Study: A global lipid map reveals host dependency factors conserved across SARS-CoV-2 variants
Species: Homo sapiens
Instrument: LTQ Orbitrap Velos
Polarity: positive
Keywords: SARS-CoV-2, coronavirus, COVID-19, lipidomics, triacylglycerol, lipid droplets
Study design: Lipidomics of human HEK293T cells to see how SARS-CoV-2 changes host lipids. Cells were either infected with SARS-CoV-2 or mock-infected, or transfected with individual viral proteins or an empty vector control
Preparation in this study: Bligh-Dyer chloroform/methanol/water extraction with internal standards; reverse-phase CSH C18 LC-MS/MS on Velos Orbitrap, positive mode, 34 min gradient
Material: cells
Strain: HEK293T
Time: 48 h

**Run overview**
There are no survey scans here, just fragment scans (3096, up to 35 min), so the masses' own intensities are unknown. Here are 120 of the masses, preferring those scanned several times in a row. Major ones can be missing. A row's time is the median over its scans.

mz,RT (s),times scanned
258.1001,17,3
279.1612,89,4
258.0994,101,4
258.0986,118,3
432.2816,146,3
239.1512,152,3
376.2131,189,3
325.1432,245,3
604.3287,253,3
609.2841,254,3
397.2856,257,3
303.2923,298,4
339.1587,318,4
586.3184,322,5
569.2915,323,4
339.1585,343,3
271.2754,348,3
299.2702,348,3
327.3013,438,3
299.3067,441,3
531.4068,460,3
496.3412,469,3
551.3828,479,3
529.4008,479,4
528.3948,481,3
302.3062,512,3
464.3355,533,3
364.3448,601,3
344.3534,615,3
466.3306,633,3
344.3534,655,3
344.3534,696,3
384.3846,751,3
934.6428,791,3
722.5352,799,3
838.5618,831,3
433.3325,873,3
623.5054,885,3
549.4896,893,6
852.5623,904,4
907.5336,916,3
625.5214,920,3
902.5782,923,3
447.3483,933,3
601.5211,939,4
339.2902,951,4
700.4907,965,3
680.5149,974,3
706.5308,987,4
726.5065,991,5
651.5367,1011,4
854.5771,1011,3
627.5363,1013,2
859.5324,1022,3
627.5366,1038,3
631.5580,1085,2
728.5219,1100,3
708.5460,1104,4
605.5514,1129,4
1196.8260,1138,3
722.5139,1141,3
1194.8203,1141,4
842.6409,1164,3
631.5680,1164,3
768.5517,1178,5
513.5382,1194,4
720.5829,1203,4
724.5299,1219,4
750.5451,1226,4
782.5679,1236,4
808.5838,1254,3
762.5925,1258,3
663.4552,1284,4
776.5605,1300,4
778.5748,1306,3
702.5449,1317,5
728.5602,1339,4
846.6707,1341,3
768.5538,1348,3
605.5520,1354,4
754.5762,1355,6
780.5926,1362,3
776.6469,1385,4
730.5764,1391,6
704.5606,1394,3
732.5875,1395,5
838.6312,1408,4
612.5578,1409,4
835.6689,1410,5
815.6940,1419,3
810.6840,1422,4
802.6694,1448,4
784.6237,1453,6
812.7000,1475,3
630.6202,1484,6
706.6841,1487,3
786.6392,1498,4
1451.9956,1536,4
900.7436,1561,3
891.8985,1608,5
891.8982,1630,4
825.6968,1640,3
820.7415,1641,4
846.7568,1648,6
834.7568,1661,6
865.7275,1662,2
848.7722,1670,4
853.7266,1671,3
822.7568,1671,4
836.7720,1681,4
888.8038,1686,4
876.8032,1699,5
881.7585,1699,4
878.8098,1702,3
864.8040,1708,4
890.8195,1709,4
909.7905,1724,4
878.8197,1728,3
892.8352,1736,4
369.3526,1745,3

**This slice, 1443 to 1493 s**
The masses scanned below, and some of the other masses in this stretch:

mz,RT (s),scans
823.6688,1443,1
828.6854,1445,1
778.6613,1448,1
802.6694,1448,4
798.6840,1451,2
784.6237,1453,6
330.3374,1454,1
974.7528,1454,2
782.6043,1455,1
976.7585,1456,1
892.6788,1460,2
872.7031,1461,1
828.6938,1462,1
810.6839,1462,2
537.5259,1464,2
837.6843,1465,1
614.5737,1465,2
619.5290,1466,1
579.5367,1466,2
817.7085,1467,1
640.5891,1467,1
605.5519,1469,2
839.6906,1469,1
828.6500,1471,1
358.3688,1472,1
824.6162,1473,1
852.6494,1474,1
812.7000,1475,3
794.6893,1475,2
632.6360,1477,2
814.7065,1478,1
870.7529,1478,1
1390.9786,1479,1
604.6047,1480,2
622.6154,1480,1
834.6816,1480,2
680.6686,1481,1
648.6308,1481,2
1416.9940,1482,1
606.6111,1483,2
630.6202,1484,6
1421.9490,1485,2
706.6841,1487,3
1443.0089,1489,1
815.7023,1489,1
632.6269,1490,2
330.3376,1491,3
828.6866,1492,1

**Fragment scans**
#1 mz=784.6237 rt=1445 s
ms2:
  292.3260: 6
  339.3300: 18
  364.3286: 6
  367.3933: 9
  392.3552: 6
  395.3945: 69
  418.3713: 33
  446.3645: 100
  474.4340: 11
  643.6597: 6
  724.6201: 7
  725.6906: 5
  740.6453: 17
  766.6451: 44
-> A weak lead: PE 40:1, C45H88NO8P, [M+H-H2O]+.

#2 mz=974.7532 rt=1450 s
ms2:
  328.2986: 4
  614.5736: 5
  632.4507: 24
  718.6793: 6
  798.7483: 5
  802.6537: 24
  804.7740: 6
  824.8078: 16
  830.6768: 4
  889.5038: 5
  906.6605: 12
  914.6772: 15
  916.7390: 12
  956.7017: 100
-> Ion formula probably C54H104NO13+. A better scan would help confirm this.

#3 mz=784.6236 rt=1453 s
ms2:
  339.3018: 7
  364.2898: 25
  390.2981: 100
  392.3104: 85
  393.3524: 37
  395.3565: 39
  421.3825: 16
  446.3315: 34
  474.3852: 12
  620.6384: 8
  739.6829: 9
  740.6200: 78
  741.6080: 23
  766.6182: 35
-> Ion formula probably C45H87NO7P+.

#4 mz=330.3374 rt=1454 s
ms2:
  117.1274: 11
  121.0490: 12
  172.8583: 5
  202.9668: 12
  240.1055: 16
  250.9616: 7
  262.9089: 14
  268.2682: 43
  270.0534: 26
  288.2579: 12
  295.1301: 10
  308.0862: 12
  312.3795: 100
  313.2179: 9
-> Ion formula probably C20H44NO2+. Some main peaks are unassigned, so the spectrum may be mixed.

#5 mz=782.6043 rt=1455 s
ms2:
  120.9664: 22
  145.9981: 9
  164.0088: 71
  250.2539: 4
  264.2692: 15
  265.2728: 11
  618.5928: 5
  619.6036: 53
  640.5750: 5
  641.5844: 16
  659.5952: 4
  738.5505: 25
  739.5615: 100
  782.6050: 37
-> A weak lead: PE O-38:1, C43H86NO7P, [M+Na]+. Confidence 0.89.
Peaks:
  782.6050 = precursor
  739.5615 = C41H81NaO7P+ (loss of C2H5N)
  659.5952 = C41H80NaO4+
  641.5844 = C41H78NaO3+
  264.2692 = C18H34N+
  164.0088 = C2H8NNaO4P+
  145.9981 = C2H6NNaO3P+

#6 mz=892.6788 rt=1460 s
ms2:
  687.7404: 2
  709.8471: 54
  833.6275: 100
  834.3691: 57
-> The ion is C50H96NNaO8P+. A better scan would help confirm this. Some main peaks are unassigned, so the spectrum may be mixed.

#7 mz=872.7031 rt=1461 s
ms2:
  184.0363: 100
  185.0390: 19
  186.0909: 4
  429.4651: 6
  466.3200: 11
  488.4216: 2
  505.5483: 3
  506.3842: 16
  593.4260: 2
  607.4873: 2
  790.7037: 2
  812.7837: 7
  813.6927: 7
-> A weak lead: PC 42:2, C50H96NO8P, [M+H]+. The selected precursor is its M+2 isotope peak. Confidence 0.54.

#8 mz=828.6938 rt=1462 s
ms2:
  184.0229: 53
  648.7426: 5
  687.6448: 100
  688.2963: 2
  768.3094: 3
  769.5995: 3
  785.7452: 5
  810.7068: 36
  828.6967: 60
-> Ion formula probably C48H94NO9+. A better scan would help confirm this.

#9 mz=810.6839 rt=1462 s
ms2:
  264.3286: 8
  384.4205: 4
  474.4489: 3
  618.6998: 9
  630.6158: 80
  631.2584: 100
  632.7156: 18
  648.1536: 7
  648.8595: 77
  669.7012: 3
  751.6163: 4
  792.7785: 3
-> Ion formula probably C48H92NO8+. Some main peaks are unassigned, so the spectrum may be mixed.

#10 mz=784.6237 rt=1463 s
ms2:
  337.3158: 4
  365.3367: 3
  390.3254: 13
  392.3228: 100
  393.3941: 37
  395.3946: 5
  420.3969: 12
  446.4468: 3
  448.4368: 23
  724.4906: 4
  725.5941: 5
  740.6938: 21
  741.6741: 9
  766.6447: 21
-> A weak lead: PE 40:1, C45H88NO8P, [M+H-H2O]+.

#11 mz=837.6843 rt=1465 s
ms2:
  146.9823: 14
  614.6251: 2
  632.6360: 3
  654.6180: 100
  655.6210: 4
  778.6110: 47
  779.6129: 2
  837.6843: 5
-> Likely the lipid SM 42:1;O2 (C47H95N2O6P, [M+Na]+). Confidence 0.83.
Peaks:
  837.6843 = precursor
  778.6110 = C44H86NNaO6P+ (loss of C3H9N)
  654.6180 = C42H81NNaO2+
  146.9823 = C2H5NaO4P+

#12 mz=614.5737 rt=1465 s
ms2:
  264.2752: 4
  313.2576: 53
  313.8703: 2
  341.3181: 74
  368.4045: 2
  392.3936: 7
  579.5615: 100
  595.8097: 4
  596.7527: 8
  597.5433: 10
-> C37H76NO5+; most likely C37H75NO5 as [M+H]+. No structure assigned.

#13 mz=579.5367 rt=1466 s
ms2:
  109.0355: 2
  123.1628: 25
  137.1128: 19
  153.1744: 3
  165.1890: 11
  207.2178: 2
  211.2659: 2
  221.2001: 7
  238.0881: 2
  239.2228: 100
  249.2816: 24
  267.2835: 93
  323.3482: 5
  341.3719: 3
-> The ion is C37H71O4+. A better scan would help confirm this. Some main peaks are unassigned, so the spectrum may be mixed.

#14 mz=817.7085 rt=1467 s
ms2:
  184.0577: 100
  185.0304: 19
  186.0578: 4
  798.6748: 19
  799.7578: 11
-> Ion formula probably C47H96N2O6P+. The selected precursor is its M+2 isotope peak.

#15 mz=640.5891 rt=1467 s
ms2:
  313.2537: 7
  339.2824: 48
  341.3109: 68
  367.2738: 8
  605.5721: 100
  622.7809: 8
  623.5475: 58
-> The ion is C39H78NO5+.

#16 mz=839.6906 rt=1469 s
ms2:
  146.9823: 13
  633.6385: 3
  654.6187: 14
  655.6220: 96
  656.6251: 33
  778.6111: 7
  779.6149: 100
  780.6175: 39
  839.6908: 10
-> Ion formula probably C47H95N2NaO6P+. The selected precursor is its M+2 isotope peak. Confidence 0.60.

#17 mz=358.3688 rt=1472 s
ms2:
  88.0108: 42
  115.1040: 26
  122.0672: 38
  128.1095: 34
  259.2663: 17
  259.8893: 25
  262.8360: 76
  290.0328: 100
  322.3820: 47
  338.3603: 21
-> Ion formula probably C22H48NO2+.

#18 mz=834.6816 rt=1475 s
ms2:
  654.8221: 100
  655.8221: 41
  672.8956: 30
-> The ion is C48H93NNaO8+. This ion alone may not settle the call.

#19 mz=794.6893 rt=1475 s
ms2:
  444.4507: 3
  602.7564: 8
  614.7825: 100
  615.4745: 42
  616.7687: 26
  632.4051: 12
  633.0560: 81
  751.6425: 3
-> The ion is C48H92NO7+. A better scan would help confirm this. Some main peaks are unassigned, so the spectrum may be mixed.

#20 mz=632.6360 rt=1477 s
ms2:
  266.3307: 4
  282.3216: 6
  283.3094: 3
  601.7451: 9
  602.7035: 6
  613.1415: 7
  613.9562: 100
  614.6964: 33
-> The ion is C42H82NO2+. A better scan would help confirm this. Some main peaks are unassigned, so the spectrum may be mixed.

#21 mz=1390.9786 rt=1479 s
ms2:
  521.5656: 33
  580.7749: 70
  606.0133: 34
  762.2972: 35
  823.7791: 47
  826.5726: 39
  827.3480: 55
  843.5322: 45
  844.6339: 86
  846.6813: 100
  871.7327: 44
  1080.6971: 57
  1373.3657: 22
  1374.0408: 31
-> Ion formula probably C75H142NO17P2+. A better scan would help confirm this. Some main peaks are unassigned, so the spectrum may be mixed.

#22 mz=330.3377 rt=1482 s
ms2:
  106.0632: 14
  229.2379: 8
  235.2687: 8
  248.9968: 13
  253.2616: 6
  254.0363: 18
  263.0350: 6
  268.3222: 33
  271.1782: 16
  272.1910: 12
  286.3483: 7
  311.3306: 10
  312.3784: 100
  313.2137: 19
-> Ion formula probably C20H44NO2+. Some main peaks are unassigned, so the spectrum may be mixed.

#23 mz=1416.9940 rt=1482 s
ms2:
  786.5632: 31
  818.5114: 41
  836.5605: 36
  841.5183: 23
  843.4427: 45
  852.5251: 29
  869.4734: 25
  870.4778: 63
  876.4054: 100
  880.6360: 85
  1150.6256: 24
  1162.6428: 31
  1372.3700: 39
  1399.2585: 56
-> Ion formula probably C77H144NO17P2+. A better scan would help confirm this. Some main peaks are unassigned, so the spectrum may be mixed.

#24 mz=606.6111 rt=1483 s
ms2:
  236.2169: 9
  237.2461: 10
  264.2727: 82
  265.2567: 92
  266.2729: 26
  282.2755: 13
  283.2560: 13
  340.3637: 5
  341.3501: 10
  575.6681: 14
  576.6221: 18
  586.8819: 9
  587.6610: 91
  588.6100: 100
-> Ion formula probably C40H78NO2+. The selected precursor is its M+2 isotope peak.

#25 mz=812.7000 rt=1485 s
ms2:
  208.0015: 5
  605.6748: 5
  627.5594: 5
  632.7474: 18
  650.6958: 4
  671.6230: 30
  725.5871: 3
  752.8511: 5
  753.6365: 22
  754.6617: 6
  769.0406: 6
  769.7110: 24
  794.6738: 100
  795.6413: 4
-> Ion formula probably C48H94NO8+. Some main peaks are unassigned, so the spectrum may be mixed.

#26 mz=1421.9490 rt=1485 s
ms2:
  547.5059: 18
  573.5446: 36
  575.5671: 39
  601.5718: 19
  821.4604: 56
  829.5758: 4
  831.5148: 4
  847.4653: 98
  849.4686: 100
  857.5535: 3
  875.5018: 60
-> Ion formula probably C77H140NaO17P2+. This ion alone may not settle the call. Some main peaks are unassigned, so the spectrum may be mixed.

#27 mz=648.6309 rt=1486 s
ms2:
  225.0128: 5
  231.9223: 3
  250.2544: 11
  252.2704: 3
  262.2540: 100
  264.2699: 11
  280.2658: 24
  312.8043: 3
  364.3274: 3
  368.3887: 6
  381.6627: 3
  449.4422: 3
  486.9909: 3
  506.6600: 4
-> C42H82NO3+; most likely C42H81NO3 as [M+H]+. No structure assigned. A better scan would help confirm this. Confidence 0.93.
Peaks:
  368.3887 = C24H50NO+
  264.2699 = C18H34N+
  262.2540 = C18H32N+
  250.2544 = C17H32N+

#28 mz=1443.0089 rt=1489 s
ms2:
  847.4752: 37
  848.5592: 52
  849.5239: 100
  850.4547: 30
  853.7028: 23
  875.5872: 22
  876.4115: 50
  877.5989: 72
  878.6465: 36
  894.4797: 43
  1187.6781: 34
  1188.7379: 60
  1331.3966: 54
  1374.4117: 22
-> Ion formula probably C79H146NO17P2+. Some main peaks are unassigned, so the spectrum may be mixed.

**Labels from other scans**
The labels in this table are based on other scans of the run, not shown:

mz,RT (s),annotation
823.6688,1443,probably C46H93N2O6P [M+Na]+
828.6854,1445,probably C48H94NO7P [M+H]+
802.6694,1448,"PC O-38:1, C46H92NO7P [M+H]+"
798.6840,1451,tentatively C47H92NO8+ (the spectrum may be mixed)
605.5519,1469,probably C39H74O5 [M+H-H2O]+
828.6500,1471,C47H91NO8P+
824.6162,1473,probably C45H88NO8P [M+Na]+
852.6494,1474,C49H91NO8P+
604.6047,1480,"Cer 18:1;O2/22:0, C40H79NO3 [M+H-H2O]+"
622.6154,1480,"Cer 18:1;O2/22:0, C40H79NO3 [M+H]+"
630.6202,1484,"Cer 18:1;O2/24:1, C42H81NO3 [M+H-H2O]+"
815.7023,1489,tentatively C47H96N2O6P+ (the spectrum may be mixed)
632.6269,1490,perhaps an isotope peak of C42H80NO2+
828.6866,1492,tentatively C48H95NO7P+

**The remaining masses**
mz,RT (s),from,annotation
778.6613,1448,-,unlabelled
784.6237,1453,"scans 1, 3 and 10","tentatively PE 40:1, C45H88NO8P [M+H-H2O]+"
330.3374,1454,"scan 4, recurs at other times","tentatively C20H44NO2+ (the spectrum may be mixed) (perhaps background, or a peak's tail)"
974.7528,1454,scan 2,tentatively C54H104NO13+
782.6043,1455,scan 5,"tentatively PE O-38:1, C43H86NO7P [M+Na]+"
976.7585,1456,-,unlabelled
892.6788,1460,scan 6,probably C50H96NNaO8P+ (the spectrum may be mixed)
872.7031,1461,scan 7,perhaps an isotope peak of C50H97NO8P+
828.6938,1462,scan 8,tentatively C48H94NO9+
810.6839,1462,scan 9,tentatively C48H92NO8+ (the spectrum may be mixed)
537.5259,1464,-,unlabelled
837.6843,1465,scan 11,"likely SM 42:1;O2, C47H95N2O6P [M+Na]+"
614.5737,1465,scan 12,probably C37H75NO5 [M+H]+
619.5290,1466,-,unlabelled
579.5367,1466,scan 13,probably C37H71O4+ (the spectrum may be mixed)
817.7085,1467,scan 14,perhaps an isotope peak of C47H96N2O6P+
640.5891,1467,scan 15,probably C39H78NO5+
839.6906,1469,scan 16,perhaps an isotope peak of C47H95N2NaO6P+
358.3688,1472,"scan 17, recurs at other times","tentatively C22H48NO2+ (perhaps background, or a peak's tail)"
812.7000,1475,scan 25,tentatively C48H94NO8+ (the spectrum may be mixed)
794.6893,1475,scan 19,probably C48H92NO7+ (the spectrum may be mixed)
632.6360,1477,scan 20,probably C42H82NO2+ (the spectrum may be mixed)
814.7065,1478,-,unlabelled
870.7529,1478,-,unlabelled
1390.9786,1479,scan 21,tentatively C75H142NO17P2+ (the spectrum may be mixed)
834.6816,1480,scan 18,probably C48H93NNaO8+
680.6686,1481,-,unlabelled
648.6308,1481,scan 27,probably C42H81NO3 [M+H]+
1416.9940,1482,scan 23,tentatively C77H144NO17P2+ (the spectrum may be mixed)
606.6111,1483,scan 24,perhaps an isotope peak of C40H78NO2+
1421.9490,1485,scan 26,tentatively C77H140NaO17P2+ (the spectrum may be mixed)
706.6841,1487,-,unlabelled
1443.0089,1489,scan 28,tentatively C79H146NO17P2+ (the spectrum may be mixed)
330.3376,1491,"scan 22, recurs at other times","tentatively C20H44NO2+ (the spectrum may be mixed) (perhaps background, or a peak's tail)"